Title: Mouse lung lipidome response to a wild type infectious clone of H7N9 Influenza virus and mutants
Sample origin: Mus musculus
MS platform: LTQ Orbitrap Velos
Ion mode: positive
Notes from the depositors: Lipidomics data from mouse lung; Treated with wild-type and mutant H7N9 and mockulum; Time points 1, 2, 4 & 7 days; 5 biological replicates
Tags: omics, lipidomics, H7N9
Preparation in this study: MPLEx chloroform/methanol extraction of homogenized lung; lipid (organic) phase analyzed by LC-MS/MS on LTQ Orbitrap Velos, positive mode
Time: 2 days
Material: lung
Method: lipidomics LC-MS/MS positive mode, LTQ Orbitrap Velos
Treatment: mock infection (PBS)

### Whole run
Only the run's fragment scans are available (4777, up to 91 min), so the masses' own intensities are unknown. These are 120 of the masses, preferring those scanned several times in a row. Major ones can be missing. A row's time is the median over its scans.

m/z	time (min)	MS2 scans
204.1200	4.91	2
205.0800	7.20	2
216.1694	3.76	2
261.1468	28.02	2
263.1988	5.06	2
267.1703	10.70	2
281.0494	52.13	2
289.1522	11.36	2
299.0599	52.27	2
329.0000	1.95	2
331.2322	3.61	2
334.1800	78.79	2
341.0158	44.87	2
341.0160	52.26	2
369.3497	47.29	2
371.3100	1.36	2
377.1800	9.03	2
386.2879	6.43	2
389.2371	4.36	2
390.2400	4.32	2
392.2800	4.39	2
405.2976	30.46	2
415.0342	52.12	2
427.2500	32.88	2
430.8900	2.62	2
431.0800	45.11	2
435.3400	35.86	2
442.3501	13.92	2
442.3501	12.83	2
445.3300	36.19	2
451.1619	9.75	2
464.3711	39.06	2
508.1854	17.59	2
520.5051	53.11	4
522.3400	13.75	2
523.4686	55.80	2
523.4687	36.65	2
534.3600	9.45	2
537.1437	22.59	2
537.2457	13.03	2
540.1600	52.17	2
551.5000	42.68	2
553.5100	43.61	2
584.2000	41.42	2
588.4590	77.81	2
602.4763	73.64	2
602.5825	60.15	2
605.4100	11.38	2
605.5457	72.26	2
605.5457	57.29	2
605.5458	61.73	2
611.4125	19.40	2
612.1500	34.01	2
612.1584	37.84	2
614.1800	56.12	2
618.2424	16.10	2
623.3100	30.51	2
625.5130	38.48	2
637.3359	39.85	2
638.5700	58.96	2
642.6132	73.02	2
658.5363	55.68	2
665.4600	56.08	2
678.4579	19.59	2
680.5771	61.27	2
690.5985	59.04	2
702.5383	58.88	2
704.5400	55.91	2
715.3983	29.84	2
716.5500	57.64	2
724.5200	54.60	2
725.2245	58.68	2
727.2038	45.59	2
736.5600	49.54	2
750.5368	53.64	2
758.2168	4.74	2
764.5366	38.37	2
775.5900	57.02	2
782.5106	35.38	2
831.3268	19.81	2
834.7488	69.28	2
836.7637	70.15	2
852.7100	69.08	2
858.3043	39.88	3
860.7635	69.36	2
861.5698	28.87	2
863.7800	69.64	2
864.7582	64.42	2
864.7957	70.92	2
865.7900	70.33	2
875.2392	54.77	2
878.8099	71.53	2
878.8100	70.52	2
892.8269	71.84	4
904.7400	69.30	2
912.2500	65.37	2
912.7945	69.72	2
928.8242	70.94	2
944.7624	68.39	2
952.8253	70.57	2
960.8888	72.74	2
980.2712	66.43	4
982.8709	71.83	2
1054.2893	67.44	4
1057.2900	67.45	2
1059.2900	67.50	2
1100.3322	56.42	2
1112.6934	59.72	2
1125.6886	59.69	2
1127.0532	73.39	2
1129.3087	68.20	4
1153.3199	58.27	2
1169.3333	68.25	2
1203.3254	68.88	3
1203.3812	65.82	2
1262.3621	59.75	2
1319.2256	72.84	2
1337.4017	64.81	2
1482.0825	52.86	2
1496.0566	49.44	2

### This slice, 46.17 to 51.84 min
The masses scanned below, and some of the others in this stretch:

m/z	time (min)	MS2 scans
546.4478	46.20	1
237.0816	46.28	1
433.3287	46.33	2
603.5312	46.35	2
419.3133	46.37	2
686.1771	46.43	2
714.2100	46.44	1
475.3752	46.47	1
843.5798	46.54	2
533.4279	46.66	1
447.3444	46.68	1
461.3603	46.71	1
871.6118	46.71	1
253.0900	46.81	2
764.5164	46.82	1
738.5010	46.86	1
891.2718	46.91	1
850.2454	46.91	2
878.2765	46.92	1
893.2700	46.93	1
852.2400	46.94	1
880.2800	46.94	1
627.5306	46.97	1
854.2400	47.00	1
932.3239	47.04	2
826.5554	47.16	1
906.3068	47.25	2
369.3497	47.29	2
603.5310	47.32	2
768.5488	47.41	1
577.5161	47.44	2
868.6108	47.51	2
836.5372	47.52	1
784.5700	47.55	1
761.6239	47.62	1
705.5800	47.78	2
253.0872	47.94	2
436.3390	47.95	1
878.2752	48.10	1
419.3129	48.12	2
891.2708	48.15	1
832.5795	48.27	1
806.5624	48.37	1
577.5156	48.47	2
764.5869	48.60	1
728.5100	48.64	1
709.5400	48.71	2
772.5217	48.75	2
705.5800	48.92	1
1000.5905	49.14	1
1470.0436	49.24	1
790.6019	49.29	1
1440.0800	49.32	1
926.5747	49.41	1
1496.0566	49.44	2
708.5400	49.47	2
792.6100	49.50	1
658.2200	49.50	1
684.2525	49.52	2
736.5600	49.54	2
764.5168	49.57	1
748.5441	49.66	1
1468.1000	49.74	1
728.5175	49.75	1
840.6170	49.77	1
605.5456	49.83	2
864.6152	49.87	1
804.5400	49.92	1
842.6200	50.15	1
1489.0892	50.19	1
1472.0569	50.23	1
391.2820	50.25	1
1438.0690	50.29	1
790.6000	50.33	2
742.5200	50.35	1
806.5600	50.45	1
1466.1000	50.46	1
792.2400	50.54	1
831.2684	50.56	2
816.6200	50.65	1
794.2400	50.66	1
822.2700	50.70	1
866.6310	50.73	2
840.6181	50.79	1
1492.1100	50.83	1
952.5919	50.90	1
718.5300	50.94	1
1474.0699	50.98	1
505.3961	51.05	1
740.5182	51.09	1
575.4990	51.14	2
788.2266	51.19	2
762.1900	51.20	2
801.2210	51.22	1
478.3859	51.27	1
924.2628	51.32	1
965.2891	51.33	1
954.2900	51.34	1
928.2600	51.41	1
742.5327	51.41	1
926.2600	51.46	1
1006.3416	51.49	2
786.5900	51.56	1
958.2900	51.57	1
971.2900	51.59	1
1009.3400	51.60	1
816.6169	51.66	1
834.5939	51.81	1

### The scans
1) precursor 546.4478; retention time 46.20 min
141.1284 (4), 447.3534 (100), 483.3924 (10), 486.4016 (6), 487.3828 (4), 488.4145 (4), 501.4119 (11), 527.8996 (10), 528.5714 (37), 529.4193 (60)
Tentative composition C34H60NO4+. This scan alone may not settle the call.

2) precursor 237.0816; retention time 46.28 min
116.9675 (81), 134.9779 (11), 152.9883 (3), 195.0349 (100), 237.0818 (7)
Reads as inorganic or metal-containing ion.

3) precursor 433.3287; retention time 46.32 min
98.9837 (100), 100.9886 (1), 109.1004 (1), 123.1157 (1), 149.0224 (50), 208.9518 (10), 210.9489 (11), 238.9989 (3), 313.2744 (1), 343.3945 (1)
Tentative composition C27H45O4+. Some main peaks are unassigned, so the spectrum may be mixed.

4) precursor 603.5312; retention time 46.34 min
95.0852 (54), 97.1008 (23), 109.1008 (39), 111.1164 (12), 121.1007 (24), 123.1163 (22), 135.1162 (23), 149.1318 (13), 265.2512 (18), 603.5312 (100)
Likely formula C39H72O5 ([M+H-H2O]+, ion C39H71O4+).
Annotated peaks:
  95.0852: C7H11+
  97.1008: C7H13+
  109.1008: C8H13+
  111.1164: C8H15+
  121.1007: C9H13+
  123.1163: C9H15+
  135.1162: C10H15+
  149.1318: C11H17+
  265.2512: C18H33O+
  603.5312: C39H71O4+ (precursor)

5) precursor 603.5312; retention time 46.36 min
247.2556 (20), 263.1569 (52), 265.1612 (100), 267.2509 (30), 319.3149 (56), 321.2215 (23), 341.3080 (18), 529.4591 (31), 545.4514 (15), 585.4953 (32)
Composition C39H71O4+; not identified further. This scan alone may not settle the call.

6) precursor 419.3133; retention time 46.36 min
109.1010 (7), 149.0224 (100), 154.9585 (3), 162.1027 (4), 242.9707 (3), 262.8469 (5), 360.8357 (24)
Likely formula C26H42O4 ([M+H]+, ion C26H43O4+).
Annotated peaks:
  109.1010: C8H13+
  149.0224: C8H5O3+

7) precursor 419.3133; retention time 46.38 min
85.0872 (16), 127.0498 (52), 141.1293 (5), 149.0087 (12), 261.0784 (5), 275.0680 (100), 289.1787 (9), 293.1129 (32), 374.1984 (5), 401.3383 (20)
Tentative composition C26H43O4+. This scan alone may not settle the call. Some main peaks are unassigned, so the spectrum may be mixed.

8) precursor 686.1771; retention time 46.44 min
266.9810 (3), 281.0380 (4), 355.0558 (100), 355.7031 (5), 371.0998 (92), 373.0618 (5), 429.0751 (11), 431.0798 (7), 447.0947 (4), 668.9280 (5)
Reads as siloxane background ion. This scan alone may not settle the call.

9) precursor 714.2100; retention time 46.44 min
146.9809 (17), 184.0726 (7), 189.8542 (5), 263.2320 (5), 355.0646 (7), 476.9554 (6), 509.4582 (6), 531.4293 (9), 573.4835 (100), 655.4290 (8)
Reads as siloxane background ion. This scan alone may not settle the call.

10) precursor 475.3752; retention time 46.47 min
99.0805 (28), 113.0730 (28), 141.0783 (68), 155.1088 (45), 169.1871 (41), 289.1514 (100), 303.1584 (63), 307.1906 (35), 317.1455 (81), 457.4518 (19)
Tentative composition C30H51O4+. This scan alone may not settle the call. Some main peaks are unassigned, so the spectrum may be mixed.

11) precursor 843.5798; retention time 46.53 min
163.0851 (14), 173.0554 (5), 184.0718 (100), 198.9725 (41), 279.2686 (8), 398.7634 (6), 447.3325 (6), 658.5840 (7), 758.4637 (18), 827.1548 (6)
A weak lead: PS 39:4, C45H80NO10P, [M+NH4]+.
Annotated peaks:
  163.0851: C9H11N2O+
  184.0718: C5H15NO4P+
  447.3325: C23H48N2O4P+
  658.5840: C39H81NO4P+

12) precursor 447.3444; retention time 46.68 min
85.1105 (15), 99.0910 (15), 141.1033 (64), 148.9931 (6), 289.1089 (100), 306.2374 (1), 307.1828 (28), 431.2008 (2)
Tentative composition C28H47O4+. This scan alone may not settle the call. Some main peaks are unassigned, so the spectrum may be mixed.

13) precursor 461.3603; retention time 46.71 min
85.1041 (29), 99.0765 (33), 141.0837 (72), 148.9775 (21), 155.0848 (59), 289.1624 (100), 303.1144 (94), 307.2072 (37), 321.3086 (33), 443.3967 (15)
Fragments with one fitting formula: 155.0848 C12H11+.

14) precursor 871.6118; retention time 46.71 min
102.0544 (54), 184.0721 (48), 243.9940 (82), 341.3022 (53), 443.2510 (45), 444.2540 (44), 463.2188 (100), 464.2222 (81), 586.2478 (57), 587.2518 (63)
Fragments with one fitting formula: 102.0544 C4H8NO2+.

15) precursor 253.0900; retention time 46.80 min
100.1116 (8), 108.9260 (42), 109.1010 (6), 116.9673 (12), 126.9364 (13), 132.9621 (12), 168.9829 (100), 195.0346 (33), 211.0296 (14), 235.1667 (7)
Fragments with one fitting formula: 109.1010 C8H13+.

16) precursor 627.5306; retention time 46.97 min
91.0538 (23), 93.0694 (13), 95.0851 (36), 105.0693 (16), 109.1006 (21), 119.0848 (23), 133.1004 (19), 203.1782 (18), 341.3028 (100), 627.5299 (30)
Tentative composition C41H71O4+.
Annotated peaks:
  91.0538: C7H7+
  93.0694: C7H9+
  95.0851: C7H11+
  105.0693: C8H9+
  109.1006: C8H13+
  119.0848: C9H11+
  133.1004: C10H13+
  203.1782: C15H23+
  341.3028: C21H41O3+
  627.5299: C41H71O4+ (precursor)

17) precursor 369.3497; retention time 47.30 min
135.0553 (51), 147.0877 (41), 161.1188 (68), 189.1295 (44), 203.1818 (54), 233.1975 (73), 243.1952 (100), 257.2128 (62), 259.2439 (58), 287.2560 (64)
Composition C27H45+; not identified further. This scan alone may not settle the call. Some main peaks are unassigned, so the spectrum may be mixed.

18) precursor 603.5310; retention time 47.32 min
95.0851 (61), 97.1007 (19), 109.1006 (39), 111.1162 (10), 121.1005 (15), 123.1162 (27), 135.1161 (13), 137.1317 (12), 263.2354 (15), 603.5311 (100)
Likely formula C39H72O5 ([M+H-H2O]+, ion C39H71O4+).
Annotated peaks:
  95.0851: C7H11+
  97.1007: C7H13+
  109.1006: C8H13+
  111.1162: C8H15+
  121.1005: C9H13+
  123.1162: C9H15+
  135.1161: C10H15+
  137.1317: C10H17+
  263.2354: C18H31O+
  603.5311: C39H71O4+ (precursor)

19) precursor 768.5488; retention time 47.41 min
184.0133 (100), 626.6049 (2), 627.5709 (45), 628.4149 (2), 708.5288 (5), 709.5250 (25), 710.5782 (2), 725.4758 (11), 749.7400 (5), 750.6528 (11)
Tentative composition C43H79NO8P+.

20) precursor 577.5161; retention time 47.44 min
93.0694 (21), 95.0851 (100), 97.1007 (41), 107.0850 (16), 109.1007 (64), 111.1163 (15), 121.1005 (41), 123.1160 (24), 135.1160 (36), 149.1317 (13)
Composition C37H69O4+; not identified further.
Annotated peaks:
  93.0694: C7H9+
  95.0851: C7H11+
  97.1007: C7H13+
  107.0850: C8H11+
  109.1007: C8H13+
  111.1163: C8H15+
  121.1005: C9H13+
  123.1160: C9H15+
  135.1160: C10H15+
  149.1317: C11H17+

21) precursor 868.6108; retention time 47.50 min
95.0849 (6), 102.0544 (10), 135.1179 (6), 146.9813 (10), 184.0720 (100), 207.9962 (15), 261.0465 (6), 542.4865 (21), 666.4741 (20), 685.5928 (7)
Fragments with one fitting formula: 102.0544 C4H8NO2+, 95.0849 C7H11+.

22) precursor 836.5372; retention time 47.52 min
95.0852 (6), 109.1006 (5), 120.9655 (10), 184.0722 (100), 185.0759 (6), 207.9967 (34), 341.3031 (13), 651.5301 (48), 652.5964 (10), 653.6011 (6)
[M+H]+ of PS 40:6, C46H78NO10P.
Annotated peaks:
  95.0852: C7H11+
  109.1006: C8H13+
  184.0722: C5H15NO4P+
  341.3031: C21H41O3+

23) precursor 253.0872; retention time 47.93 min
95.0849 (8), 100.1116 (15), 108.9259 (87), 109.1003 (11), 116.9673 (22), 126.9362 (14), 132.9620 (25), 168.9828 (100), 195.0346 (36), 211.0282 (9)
Fragments with one fitting formula: 109.1003 C8H13+, 95.0849 C7H11+.

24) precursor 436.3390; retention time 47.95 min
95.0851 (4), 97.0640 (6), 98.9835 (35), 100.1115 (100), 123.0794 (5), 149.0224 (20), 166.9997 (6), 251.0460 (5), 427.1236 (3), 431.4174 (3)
Fragments with one fitting formula: 100.1115 C6H14N+, 97.0640 C6H9O+.

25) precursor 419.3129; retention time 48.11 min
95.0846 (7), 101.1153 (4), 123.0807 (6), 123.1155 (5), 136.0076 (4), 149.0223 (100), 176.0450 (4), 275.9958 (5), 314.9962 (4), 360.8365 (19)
Likely formula C26H42O4 ([M+H]+, ion C26H43O4+). Class: Benzene and substituted derivatives. This scan alone may not settle the call.
Annotated peaks:
  95.0846: C7H11+
  123.0807: C8H11O+
  123.1155: C9H15+
  149.0223: C8H5O3+
Chance of each structure for C26H42O4 [M+H]+:
  0.24 Diisononyl phthalate, CC(C)CCCCCCOC(=O)c1ccccc1C(=O)OCCCCCCC(C)C
  0.04 Octyl decyl phthalate, CCCCCCCCCCOC(=O)c1ccccc1C(=O)OCCCCCCCC
  0.03 Dinonyl phthalate, CCCCCCCCCOC(=O)c1ccccc1C(=O)OCCCCCCCCC
  0.69 none of these

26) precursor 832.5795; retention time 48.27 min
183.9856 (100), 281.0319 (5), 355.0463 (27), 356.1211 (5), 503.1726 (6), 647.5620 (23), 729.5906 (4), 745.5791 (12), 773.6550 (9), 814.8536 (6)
Tentative composition C48H83NO8P+. Some main peaks are unassigned, so the spectrum may be mixed.

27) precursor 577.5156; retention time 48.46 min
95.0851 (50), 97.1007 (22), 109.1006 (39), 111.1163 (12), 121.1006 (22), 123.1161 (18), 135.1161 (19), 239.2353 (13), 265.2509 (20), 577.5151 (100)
Composition C37H69O4+; not identified further.
Annotated peaks:
  95.0851: C7H11+
  97.1007: C7H13+
  109.1006: C8H13+
  111.1163: C8H15+
  121.1006: C9H13+
  123.1161: C9H15+
  135.1161: C10H15+
  239.2353: C16H31O+
  265.2509: C18H33O+
  577.5151: C37H69O4+ (precursor)

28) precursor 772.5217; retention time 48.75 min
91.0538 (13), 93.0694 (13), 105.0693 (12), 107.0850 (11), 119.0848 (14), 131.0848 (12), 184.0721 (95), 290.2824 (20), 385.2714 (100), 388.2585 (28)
Composition C45H75NO7P+; not identified further. Class: Glycerophospholipids.
Annotated peaks:
  91.0538: C7H7+
  93.0694: C7H9+
  105.0693: C8H9+
  107.0850: C8H11+
  119.0848: C9H11+
  131.0848: C10H11+
  184.0721: C5H15NO4P+
  290.2824: C20H36N+
  385.2714: C25H37O3+
  388.2585: C20H39NO4P+

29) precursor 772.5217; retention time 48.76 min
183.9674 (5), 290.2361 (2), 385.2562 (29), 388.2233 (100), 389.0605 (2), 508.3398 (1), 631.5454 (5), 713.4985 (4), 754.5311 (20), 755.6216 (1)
Composition C45H75NO7P+; not identified further. This scan alone may not settle the call.
Annotated peaks:
  388.2233: C19H35NO5P+

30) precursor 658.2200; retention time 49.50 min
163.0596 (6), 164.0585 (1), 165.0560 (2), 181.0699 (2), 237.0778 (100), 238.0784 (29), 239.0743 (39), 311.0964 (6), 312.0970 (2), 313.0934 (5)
Ranked ion formulas (unconfirmed): C31H36N3O13+ 0.16.

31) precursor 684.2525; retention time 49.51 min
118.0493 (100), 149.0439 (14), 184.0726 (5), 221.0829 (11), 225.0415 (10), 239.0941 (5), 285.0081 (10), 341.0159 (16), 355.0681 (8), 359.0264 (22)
Reads as siloxane background ion.

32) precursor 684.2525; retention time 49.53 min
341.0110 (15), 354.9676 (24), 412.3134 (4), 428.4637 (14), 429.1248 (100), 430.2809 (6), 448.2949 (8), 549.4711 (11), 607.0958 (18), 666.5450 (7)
Reads as siloxane background ion. This scan alone may not settle the call.

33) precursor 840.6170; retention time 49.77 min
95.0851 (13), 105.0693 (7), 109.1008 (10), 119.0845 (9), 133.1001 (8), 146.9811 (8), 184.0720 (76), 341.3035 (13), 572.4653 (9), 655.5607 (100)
Fragments with one fitting formula: 133.1001 C10H13+, 119.0845 C9H11+, 109.1008 C8H13+, 105.0693 C8H9+, 95.0851 C7H11+.

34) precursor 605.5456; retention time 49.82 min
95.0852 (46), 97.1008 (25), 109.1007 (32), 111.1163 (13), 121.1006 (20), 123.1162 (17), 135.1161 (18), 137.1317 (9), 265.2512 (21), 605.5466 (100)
Likely formula C39H74O5 ([M+H-H2O]+, ion C39H73O4+). Class: Glycerolipids.
Annotated peaks:
  95.0852: C7H11+
  97.1008: C7H13+
  109.1007: C8H13+
  111.1163: C8H15+
  121.1006: C9H13+
  123.1162: C9H15+
  135.1161: C10H15+
  137.1317: C10H17+
  265.2512: C18H33O+
  605.5466: C39H73O4+ (precursor)

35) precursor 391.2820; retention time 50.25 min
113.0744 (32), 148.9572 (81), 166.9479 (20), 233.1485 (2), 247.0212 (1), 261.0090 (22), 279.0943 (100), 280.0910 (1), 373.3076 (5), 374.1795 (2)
Tentative composition C24H39O4+. This scan alone may not settle the call. Some main peaks are unassigned, so the spectrum may be mixed.

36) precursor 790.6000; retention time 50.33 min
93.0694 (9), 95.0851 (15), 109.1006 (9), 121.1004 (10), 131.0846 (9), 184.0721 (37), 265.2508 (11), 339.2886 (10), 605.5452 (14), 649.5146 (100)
Fragments with one fitting formula: 131.0846 C10H11+, 121.1004 C9H13+, 109.1006 C8H13+, 95.0851 C7H11+, 93.0694 C7H9+.

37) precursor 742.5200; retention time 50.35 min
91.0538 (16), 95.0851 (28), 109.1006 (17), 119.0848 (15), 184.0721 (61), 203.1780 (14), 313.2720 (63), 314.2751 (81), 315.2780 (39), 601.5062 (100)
Fragments with one fitting formula: 119.0848 C9H11+, 109.1006 C8H13+, 95.0851 C7H11+, 91.0538 C7H7+. Commonly read as 91.0538 (benzyl or tropylium), though other structures fit.

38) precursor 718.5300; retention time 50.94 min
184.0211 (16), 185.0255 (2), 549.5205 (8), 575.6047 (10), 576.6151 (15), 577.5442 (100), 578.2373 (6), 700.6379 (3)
Ranked ion formulas (unconfirmed): C39H77NO8P+ 0.15.

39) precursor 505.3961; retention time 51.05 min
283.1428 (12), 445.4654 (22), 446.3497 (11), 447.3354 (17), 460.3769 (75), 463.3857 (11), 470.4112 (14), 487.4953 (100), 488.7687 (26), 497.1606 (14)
Losses from the precursor: C2H2O to 463.3857, CH3NO to 460.3769.

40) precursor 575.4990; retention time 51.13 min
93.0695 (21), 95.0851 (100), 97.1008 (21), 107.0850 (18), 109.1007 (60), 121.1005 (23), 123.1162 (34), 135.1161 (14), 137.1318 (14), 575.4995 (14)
Composition C37H67O4+; not identified further.
Annotated peaks:
  93.0695: C7H9+
  95.0851: C7H11+
  97.1008: C7H13+
  107.0850: C8H11+
  109.1007: C8H13+
  121.1005: C9H13+
  123.1162: C9H15+
  135.1161: C10H15+
  137.1318: C10H17+
  575.4995: C37H67O4+ (precursor)

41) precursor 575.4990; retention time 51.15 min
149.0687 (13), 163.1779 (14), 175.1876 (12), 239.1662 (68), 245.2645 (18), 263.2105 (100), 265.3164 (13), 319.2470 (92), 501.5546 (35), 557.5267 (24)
Composition C37H67O4+; not identified further. This scan alone may not settle the call.

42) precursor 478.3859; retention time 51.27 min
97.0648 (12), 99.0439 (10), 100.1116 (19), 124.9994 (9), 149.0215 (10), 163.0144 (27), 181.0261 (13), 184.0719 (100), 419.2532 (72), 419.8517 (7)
Fragments with one fitting formula: 100.1116 C6H14N+, 99.0439 C5H7O2+, 97.0648 C6H9O+.

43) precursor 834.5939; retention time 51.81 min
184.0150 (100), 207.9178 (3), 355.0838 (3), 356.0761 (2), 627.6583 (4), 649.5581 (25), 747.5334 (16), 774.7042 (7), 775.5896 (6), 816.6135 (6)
A weak lead: PC 40:6, C48H84NO8P, [M+H]+.
Annotated peaks:
  184.0150: C7H7NO3P+
  747.5334: C47H74NO4P+•

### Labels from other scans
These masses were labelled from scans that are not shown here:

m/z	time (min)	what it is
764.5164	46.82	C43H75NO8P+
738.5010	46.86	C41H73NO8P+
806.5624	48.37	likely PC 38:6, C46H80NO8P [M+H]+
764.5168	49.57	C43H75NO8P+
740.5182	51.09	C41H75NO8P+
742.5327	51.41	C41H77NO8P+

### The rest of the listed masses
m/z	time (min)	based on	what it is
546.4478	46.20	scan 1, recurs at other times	tentatively C34H60NO4+ (perhaps background, or a peak's tail)
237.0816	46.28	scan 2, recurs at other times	probably an inorganic or metal-containing ion (perhaps background, or a peak's tail)
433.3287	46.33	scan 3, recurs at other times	tentatively C27H45O4+ (the spectrum may be mixed) (perhaps background, or a peak's tail)
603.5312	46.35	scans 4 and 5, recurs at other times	probably C39H72O5 [M+H-H2O]+ (perhaps background, or a peak's tail)
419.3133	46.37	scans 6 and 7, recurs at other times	probably C26H42O4 [M+H]+ (perhaps background, or a peak's tail)
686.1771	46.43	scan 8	probably a siloxane background ion
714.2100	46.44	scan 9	probably a siloxane background ion
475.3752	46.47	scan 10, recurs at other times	tentatively C30H51O4+ (the spectrum may be mixed) (perhaps background, or a peak's tail)
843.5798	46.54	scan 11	tentatively PS 39:4, C45H80NO10P [M+NH4]+
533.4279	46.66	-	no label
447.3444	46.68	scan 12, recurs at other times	tentatively C28H47O4+ (the spectrum may be mixed) (perhaps background, or a peak's tail)
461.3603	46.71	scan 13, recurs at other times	no label (perhaps background, or a peak's tail)
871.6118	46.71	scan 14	no label
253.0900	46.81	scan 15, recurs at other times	no label (perhaps background, or a peak's tail)
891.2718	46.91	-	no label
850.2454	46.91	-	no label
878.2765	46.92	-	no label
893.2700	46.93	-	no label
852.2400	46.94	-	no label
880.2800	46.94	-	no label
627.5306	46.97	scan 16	tentatively C41H71O4+
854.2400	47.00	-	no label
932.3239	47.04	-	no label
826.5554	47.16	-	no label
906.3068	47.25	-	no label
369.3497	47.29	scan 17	probably C27H45+ (the spectrum may be mixed)
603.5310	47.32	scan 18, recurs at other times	probably C39H72O5 [M+H-H2O]+ (perhaps background, or a peak's tail)
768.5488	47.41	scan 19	tentatively C43H79NO8P+
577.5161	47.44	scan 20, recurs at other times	C37H69O4+ (perhaps background, or a peak's tail)
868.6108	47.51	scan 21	no label
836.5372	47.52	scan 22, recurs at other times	PS 40:6, C46H78NO10P [M+H]+ (perhaps background, or a peak's tail)
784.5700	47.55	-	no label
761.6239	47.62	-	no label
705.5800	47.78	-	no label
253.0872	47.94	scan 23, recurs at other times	no label (perhaps background, or a peak's tail)
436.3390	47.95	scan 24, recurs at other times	no label (perhaps background, or a peak's tail)
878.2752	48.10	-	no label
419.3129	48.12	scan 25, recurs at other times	probably C26H42O4 [M+H]+ (perhaps background, or a peak's tail)
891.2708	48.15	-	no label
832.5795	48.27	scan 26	tentatively C48H83NO8P+ (the spectrum may be mixed)
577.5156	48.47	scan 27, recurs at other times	C37H69O4+ (perhaps background, or a peak's tail)
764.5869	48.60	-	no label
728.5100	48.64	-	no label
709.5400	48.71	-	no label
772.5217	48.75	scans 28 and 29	C45H75NO7P+
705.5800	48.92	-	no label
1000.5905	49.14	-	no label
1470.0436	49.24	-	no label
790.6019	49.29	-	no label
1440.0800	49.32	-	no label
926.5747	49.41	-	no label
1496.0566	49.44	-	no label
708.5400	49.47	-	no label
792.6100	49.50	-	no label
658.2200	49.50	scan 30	no label
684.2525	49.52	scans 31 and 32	probably a siloxane background ion
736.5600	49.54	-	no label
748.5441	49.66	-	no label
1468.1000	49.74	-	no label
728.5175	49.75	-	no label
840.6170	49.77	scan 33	no label
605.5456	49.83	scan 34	probably C39H74O5 [M+H-H2O]+
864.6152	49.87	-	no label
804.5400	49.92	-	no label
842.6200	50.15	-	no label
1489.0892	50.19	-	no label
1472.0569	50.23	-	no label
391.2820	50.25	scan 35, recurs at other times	tentatively C24H39O4+ (the spectrum may be mixed) (perhaps background, or a peak's tail)
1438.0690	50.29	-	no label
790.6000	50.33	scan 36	no label
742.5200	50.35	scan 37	no label
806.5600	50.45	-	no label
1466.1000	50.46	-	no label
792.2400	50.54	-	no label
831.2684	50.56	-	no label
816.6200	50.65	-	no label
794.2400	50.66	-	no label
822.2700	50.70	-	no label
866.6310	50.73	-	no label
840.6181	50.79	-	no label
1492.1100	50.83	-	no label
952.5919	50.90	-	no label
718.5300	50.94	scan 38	no label
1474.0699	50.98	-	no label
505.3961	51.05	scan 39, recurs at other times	no label (perhaps background, or a peak's tail)
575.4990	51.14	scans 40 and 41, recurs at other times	C37H67O4+ (perhaps background, or a peak's tail)
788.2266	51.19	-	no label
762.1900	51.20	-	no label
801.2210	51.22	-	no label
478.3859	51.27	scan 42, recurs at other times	no label (perhaps background, or a peak's tail)
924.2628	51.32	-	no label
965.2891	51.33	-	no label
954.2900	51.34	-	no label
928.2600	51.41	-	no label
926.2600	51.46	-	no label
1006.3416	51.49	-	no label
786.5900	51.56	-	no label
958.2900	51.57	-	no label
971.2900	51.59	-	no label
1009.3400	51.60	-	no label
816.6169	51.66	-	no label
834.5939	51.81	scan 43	tentatively PC 40:6, C48H84NO8P [M+H]+